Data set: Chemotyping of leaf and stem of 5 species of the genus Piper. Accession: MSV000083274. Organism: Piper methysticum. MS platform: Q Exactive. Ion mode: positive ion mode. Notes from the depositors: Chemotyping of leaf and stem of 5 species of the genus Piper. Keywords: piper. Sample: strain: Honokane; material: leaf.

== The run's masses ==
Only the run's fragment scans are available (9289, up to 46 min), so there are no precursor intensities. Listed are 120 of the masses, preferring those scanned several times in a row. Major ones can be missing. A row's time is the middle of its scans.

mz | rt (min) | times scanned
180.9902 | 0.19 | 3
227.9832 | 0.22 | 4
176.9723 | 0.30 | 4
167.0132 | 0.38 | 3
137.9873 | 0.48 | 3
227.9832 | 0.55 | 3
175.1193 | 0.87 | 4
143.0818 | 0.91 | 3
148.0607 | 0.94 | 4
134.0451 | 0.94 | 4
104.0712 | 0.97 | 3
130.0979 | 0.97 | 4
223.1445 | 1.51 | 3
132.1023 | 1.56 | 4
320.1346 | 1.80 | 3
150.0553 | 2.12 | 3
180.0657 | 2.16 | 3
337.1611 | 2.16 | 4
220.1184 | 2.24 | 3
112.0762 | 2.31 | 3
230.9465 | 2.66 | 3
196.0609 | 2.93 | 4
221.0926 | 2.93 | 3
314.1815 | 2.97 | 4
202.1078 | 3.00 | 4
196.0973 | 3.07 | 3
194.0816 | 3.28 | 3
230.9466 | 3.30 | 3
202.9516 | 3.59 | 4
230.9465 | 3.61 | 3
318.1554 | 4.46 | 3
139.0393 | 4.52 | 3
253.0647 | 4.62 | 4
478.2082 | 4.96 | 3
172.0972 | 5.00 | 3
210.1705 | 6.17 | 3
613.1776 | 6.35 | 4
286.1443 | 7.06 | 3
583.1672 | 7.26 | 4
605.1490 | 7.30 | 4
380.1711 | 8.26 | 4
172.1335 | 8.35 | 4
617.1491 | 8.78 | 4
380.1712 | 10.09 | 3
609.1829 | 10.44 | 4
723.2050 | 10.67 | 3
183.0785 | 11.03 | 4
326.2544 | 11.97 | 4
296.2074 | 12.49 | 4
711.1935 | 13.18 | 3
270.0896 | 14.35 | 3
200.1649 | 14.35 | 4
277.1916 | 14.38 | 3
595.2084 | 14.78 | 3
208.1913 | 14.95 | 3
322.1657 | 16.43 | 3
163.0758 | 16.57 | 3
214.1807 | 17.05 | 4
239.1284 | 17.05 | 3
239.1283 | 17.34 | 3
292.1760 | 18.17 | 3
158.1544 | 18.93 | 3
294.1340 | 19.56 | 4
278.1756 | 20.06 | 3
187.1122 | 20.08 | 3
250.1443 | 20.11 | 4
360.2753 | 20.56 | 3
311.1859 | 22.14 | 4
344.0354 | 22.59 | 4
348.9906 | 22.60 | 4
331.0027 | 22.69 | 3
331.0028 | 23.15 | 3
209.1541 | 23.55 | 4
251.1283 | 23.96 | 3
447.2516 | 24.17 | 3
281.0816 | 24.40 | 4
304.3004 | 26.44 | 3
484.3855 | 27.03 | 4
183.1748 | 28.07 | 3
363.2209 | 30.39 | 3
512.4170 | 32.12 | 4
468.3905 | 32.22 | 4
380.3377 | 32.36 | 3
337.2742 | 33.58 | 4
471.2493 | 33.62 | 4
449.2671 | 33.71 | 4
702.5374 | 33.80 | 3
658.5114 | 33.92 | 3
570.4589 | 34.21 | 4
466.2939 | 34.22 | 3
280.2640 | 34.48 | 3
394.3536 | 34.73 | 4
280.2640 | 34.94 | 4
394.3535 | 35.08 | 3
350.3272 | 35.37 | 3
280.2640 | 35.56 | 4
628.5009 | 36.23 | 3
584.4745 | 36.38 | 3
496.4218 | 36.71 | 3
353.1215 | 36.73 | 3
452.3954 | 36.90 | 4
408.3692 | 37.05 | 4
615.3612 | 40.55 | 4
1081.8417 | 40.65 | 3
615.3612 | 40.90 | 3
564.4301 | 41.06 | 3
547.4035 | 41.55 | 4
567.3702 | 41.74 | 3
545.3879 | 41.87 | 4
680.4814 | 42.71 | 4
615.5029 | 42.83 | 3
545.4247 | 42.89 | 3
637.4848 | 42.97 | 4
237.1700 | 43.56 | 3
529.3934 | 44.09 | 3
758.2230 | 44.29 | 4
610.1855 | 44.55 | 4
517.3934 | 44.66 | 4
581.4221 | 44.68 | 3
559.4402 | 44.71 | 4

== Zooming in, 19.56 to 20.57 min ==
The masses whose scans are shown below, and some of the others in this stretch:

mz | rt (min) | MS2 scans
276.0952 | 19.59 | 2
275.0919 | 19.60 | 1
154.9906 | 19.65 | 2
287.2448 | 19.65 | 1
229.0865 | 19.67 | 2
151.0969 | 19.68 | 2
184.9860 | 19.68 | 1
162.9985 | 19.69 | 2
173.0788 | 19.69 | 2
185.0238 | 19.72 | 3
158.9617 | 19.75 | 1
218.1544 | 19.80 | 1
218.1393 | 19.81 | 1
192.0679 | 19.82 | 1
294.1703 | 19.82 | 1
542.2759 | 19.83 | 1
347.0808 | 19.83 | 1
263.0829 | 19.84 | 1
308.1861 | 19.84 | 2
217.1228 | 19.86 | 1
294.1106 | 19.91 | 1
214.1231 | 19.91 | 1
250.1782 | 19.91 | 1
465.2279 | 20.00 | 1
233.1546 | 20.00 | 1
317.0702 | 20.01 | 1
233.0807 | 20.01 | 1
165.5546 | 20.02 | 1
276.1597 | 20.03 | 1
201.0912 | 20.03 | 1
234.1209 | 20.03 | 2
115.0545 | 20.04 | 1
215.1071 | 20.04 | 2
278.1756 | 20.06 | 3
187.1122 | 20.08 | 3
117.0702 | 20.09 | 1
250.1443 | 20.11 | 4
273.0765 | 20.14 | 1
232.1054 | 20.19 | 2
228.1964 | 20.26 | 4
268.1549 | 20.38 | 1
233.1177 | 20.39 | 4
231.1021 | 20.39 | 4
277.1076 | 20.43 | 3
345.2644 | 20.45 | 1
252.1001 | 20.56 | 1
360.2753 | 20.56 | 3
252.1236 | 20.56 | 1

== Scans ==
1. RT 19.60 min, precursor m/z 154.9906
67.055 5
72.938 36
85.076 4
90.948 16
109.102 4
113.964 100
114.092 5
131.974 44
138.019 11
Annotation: Reads as inorganic or metal-containing ion.

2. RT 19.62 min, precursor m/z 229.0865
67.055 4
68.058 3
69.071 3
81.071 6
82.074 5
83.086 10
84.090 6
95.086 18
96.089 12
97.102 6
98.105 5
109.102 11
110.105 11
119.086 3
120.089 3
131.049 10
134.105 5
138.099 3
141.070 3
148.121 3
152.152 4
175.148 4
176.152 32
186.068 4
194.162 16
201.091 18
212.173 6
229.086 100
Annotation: The ion is C14H13O3+.

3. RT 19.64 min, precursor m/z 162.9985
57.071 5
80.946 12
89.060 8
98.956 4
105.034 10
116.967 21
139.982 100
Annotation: Reads as inorganic or metal-containing ion.

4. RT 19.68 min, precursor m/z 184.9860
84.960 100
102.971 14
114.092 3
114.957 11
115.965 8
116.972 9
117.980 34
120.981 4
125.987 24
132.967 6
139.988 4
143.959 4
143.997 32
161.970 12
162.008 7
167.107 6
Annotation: Reads as inorganic or metal-containing ion.

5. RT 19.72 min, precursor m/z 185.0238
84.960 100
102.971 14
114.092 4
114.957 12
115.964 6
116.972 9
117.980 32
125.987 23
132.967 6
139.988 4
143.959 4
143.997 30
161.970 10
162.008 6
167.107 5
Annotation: Reads as inorganic or metal-containing ion.

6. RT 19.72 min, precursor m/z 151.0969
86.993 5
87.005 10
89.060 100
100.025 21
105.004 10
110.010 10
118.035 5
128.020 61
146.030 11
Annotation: Likely Triethylene glycol, OCCOCCOCCO (C6H14O4, [M+H]+).
Assigned peaks:
  89.060: C4H9O2+ (loss of C2H6O2)
Possible structures for C6H14O4 [M+H]+ (probability):
  Triethylene glycol, OCCOCCOCCO (0.80)
  something else (0.20)

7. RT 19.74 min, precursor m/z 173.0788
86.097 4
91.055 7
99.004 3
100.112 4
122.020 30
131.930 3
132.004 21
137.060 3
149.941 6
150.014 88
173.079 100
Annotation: The ion is C6H14NaO4+. Another ion of the same compound would help confirm this. Much of the strong signal is not assigned to this ion.

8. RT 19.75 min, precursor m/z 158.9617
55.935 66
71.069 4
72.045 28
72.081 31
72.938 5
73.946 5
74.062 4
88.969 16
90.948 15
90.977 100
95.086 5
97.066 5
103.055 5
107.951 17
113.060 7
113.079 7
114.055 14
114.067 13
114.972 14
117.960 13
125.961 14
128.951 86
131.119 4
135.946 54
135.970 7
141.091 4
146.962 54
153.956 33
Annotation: Reads as salt cluster ion.

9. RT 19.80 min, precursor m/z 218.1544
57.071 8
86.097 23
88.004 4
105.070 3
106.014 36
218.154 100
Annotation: Ion formula probably C14H20NO+.

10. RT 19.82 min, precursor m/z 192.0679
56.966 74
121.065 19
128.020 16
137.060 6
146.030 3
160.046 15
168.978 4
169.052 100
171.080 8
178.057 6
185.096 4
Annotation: Reads as calcium adduct ion (CaC7H15NONa+).

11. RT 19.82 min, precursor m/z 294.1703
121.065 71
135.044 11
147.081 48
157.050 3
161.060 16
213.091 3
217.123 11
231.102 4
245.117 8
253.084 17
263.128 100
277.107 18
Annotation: Ion formula probably C16H24NO4+.
Assigned peaks:
  121.065: C8H9O+
  135.044: C8H7O2+
  147.081: C10H11O+
  161.060: C10H9O2+
  217.123: C14H17O2+ (loss of C2H7NO2)
  245.117: C15H17O3+
  263.128: C15H19O4+ (loss of CH5N)

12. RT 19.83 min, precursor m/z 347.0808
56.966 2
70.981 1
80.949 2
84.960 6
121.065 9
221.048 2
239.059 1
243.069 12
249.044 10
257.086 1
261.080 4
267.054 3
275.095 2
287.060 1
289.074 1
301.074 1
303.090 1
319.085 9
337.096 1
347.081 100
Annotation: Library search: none. Formula candidates: C14H19O8S+, score 0.15. Losses from the precursor: CO to 319.085, C3H2O3 to 261.080. Small ions: 121.065 C8H9O+.

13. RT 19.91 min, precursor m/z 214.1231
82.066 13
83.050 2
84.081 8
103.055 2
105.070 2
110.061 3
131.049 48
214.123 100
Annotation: Likely formula C14H15NO ([M+H]+, ion C14H16NO+).
Assigned peaks:
  82.066: C5H8N+
  84.081: C5H10N+
  103.055: C8H7+
  110.061: C6H8NO+
  131.049: C9H7O+ (loss of C5H9N)
  214.123: C14H16NO+ precursor
Possible structures for C14H15NO [M+H]+ (probability):
  1-(3,4-dihydro-2H-pyridin-1-yl)-3-phenylprop-2-en-1-one, O=C(C=Cc1ccccc1)N1C=CCCC1 (0.07)
  N-pent-4-ynyl-3-phenylprop-2-enamide, C#CCCCNC(=O)C=Cc1ccccc1 (0.04)
  something else (0.89)

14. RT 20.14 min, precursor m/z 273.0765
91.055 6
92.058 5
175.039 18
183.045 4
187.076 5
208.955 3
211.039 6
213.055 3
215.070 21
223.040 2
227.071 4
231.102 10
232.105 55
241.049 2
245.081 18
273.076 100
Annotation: The ion is C15H13O5+.
Assigned peaks:
  91.055: C7H7+
  175.039: C10H7O3+ (loss of C5H6O2)
  183.045: C12H7O2+ (loss of C3H6O3)
  187.076: C12H11O2+ (loss of C3H2O3)
  211.039: C13H7O3+ (loss of C2H6O2)
  213.055: C13H9O3+ (loss of C2H4O2)
  215.070: C13H11O3+ (loss of C2H2O2)
  227.071: C14H11O3+ (loss of CH2O2)
  241.049: C14H9O4+ (loss of CH4O)
  245.081: C14H13O4+ (loss of CO)
  273.076: C15H13O5+ precursor

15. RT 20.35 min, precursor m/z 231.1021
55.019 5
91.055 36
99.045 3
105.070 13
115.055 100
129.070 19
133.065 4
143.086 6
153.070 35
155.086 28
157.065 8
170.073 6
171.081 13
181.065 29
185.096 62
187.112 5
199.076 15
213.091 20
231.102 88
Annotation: C14H14O3, seen as [M+H]+. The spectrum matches Kawain, COC1=CC(=O)OC(C=Cc2ccccc2)C1 (MSI level 2).
Assigned peaks:
  55.019: C3H3O+
  91.055: C7H7+ benzyl/tropylium
  99.045: C5H7O2+
  115.055: C9H7+
  129.070: C10H9+
  133.065: C9H9O+ (loss of C5H6O2)
  143.086: C11H11+ (loss of C3H4O3)
  153.070: C12H9+ (loss of C2H6O3)
  155.086: C12H11+ (loss of C2H4O3)
  157.065: C11H9O+ (loss of C3H6O2)
  171.081: C12H11O+ (loss of C2H4O2)
  181.065: C13H9O+
  185.096: C13H13O+ (loss of CH2O2)
  187.112: C13H15O+ (loss of CO2)
  199.076: C13H11O2+ (loss of CH4O)
  213.091: C14H13O2+ (loss of H2O)
  231.102: C14H15O3+ precursor

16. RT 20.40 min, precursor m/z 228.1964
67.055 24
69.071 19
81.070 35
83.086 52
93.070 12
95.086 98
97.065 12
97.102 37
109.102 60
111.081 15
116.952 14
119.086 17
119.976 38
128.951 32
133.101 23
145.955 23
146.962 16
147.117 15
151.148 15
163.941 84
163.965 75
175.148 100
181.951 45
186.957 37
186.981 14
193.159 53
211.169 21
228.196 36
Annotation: The ion is C13H26NO2+.
Assigned peaks:
  67.055: C5H7+
  69.071: C5H9+
  81.070: C6H9+
  83.086: C6H11+
  93.070: C7H9+
  95.086: C7H11+
  97.065: C6H9O+
  97.102: C7H13+
  109.102: C8H13+
  111.081: C7H11O+
  119.086: C9H11+
  133.101: C10H13+
  147.117: C11H15+
  151.148: C11H19+ (loss of C2H7NO2)
  175.148: C13H19+ (loss of 2 H2O + NH3)
  193.159: C13H21O+ (loss of H2O + NH3)
  211.169: C13H23O2+ (loss of NH3)
  228.196: C13H26NO2+ precursor

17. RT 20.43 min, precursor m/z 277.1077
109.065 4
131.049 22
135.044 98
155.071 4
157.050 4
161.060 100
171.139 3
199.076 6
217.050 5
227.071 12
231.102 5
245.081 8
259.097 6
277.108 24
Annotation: Level 2: 7,8-dihydromethysticin | C15H16O5 | [M+H]+ | COC1=CC(=O)OC(CCc2ccc3c(c2)OCO3)C1.
Assigned peaks:
  109.065: C7H9O+
  131.049: C9H7O+
  135.044: C8H7O2+ methylenedioxybenzyl or methoxybenzoyl
  155.071: C8H11O3+
  161.060: C10H9O2+
  199.076: C13H11O2+ (loss of C2H6O3)
  217.050: C12H9O4+ (loss of C3H8O)
  227.071: C14H11O3+
  231.102: C14H15O3+ (loss of CH2O2)
  245.081: C14H13O4+ (loss of CH4O)
  259.097: C15H15O4+ (loss of H2O)
  277.108: C15H17O5+ precursor

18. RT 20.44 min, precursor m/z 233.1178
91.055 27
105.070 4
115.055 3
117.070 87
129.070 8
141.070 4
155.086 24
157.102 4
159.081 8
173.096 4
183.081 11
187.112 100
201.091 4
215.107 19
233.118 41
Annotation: Level 2: Dihydrokavain | C14H16O3 | [M+H]+ | COC1=CC(=O)OC(CCc2ccccc2)C1.
Assigned peaks:
  91.055: C7H7+ benzyl/tropylium
  105.070: C8H9+
  115.055: C9H7+
  117.070: C9H9+
  129.070: C10H9+
  141.070: C11H9+ (loss of C3H8O3)
  155.086: C12H11+ (loss of C2H6O3)
  157.102: C12H13+ (loss of C2H4O3)
  159.081: C11H11O+ (loss of C3H6O2)
  173.096: C12H13O+ (loss of C2H4O2)
  183.081: C13H11O+
  187.112: C13H15O+ (loss of CH2O2)
  201.091: C13H13O2+ (loss of CH4O)
  215.107: C14H15O2+ (loss of H2O)
  233.118: C14H17O3+ precursor

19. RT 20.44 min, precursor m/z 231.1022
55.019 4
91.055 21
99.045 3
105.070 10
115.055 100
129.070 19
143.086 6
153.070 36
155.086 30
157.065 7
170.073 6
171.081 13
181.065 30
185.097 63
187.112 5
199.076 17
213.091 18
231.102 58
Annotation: Putatively Kawain (C14H14O3, [M+H]+): COC1=CC(=O)OC(C=Cc2ccccc2)C1.
Assigned peaks:
  55.019: C3H3O+
  91.055: C7H7+ benzyl/tropylium
  99.045: C5H7O2+
  115.055: C9H7+
  129.070: C10H9+
  143.086: C11H11+ (loss of C3H4O3)
  153.070: C12H9+ (loss of C2H6O3)
  155.086: C12H11+ (loss of C2H4O3)
  157.065: C11H9O+ (loss of C3H6O2)
  171.081: C12H11O+ (loss of C2H4O2)
  181.065: C13H9O+
  185.097: C13H13O+ (loss of CH2O2)
  187.112: C13H15O+ (loss of CO2)
  199.076: C13H11O2+ (loss of CH4O)
  213.091: C14H13O2+ (loss of H2O)
  231.102: C14H15O3+ precursor

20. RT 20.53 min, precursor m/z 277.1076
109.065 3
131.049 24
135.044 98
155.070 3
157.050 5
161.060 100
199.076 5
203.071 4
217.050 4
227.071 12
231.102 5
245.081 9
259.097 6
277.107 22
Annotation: [M+H]+ of 7,8-dihydromethysticin (C15H16O5); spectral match. COC1=CC(=O)OC(CCc2ccc3c(c2)OCO3)C1.
Assigned peaks:
  109.065: C7H9O+
  131.049: C9H7O+
  135.044: C8H7O2+ methylenedioxybenzyl or methoxybenzoyl
  155.070: C8H11O3+
  161.060: C10H9O2+
  199.076: C13H11O2+ (loss of C2H6O3)
  203.071: C12H11O3+ (loss of C3H6O2)
  217.050: C12H9O4+ (loss of C3H8O)
  227.071: C14H11O3+
  231.102: C14H15O3+ (loss of CH2O2)
  245.081: C14H13O4+ (loss of CH4O)
  259.097: C15H15O4+ (loss of H2O)
  277.107: C15H17O5+ precursor

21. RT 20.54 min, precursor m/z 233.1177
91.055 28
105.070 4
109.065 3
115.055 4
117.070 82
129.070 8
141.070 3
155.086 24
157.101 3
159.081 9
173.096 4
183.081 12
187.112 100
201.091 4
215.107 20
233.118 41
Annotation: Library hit: Dihydrokavain; C14H16O3; [M+H]+; COC1=CC(=O)OC(CCc2ccccc2)C1.
Assigned peaks:
  91.055: C7H7+ benzyl/tropylium
  105.070: C8H9+
  109.065: C7H9O+
  115.055: C9H7+
  117.070: C9H9+
  129.070: C10H9+
  141.070: C11H9+ (loss of C3H8O3)
  155.086: C12H11+ (loss of C2H6O3)
  157.101: C12H13+ (loss of C2H4O3)
  159.081: C11H11O+ (loss of C3H6O2)
  173.096: C12H13O+ (loss of C2H4O2)
  183.081: C13H11O+
  187.112: C13H15O+ (loss of CH2O2)
  201.091: C13H13O2+ (loss of CH4O)
  215.107: C14H15O2+ (loss of H2O)
  233.118: C14H17O3+ precursor

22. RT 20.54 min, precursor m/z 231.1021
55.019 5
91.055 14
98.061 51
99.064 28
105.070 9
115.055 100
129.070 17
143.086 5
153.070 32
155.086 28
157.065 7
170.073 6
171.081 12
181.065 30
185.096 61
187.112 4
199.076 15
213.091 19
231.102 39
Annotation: Putatively Kawain (C14H14O3, [M+H]+): COC1=CC(=O)OC(C=Cc2ccccc2)C1.
Assigned peaks:
  55.019: C3H3O+
  91.055: C7H7+ benzyl/tropylium
  115.055: C9H7+
  129.070: C10H9+
  143.086: C11H11+ (loss of C3H4O3)
  153.070: C12H9+ (loss of C2H6O3)
  155.086: C12H11+ (loss of C2H4O3)
  157.065: C11H9O+ (loss of C3H6O2)
  171.081: C12H11O+ (loss of C2H4O2)
  181.065: C13H9O+
  185.096: C13H13O+ (loss of CH2O2)
  187.112: C13H15O+ (loss of CO2)
  199.076: C13H11O2+ (loss of CH4O)
  213.091: C14H13O2+ (loss of H2O)
  231.102: C14H15O3+ precursor

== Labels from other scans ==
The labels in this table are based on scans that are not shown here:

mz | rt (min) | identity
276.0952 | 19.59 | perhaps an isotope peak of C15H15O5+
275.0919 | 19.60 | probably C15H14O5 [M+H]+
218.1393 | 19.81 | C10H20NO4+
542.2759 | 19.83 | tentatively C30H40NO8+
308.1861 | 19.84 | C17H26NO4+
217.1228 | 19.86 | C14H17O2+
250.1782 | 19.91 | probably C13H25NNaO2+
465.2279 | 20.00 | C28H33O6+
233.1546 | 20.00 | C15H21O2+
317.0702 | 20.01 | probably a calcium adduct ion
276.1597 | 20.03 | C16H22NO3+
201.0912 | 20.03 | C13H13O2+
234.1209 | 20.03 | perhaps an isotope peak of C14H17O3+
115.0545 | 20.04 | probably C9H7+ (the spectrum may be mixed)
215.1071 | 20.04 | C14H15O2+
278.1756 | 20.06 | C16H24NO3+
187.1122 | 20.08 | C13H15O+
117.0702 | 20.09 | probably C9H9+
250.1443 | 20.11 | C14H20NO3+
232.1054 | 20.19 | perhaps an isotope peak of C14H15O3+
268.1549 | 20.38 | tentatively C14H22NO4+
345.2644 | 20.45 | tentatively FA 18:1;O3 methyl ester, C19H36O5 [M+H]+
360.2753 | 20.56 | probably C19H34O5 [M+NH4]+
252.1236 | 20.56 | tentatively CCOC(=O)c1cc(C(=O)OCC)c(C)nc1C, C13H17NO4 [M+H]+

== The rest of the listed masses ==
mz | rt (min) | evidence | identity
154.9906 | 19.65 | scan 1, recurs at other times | probably an inorganic or metal-containing ion (perhaps background, or a peak's tail)
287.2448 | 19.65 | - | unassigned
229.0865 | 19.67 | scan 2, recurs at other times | probably C14H13O3+ (perhaps background, or a peak's tail)
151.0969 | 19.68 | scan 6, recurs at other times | likely Triethylene glycol, C6H14O4 [M+H]+, usually a lab contaminant (perhaps background, or a peak's tail)
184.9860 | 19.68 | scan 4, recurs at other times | probably an inorganic or metal-containing ion (perhaps background, or a peak's tail)
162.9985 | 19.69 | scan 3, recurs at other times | probably an inorganic or metal-containing ion (perhaps background, or a peak's tail)
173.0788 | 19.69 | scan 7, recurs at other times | probably C6H14NaO4+ (the spectrum may be mixed) (perhaps background, or a peak's tail)
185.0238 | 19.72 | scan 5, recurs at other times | probably an inorganic or metal-containing ion (perhaps background, or a peak's tail)
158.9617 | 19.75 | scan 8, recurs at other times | probably a salt cluster ion (perhaps background, or a peak's tail)
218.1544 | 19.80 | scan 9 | tentatively C14H20NO+
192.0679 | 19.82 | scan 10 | probably a calcium adduct ion
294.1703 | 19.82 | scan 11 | tentatively C16H24NO4+
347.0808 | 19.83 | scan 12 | unassigned
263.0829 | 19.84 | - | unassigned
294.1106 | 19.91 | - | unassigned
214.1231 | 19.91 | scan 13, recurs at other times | probably C14H15NO [M+H]+ (perhaps background, or a peak's tail)
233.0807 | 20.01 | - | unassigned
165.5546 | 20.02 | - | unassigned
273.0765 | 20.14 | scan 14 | C15H13O5+
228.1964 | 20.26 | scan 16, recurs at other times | C13H26NO2+ (perhaps background, or a peak's tail)
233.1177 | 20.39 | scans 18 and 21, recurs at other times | putatively Dihydrokavain, C14H16O3 [M+H]+ (perhaps background, or a peak's tail)
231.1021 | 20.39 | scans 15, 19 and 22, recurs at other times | putatively Kawain, C14H14O3 [M+H]+ (perhaps background, or a peak's tail)
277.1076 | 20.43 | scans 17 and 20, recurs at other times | putatively 7,8-dihydromethysticin, C15H16O5 [M+H]+ (perhaps background, or a peak's tail)
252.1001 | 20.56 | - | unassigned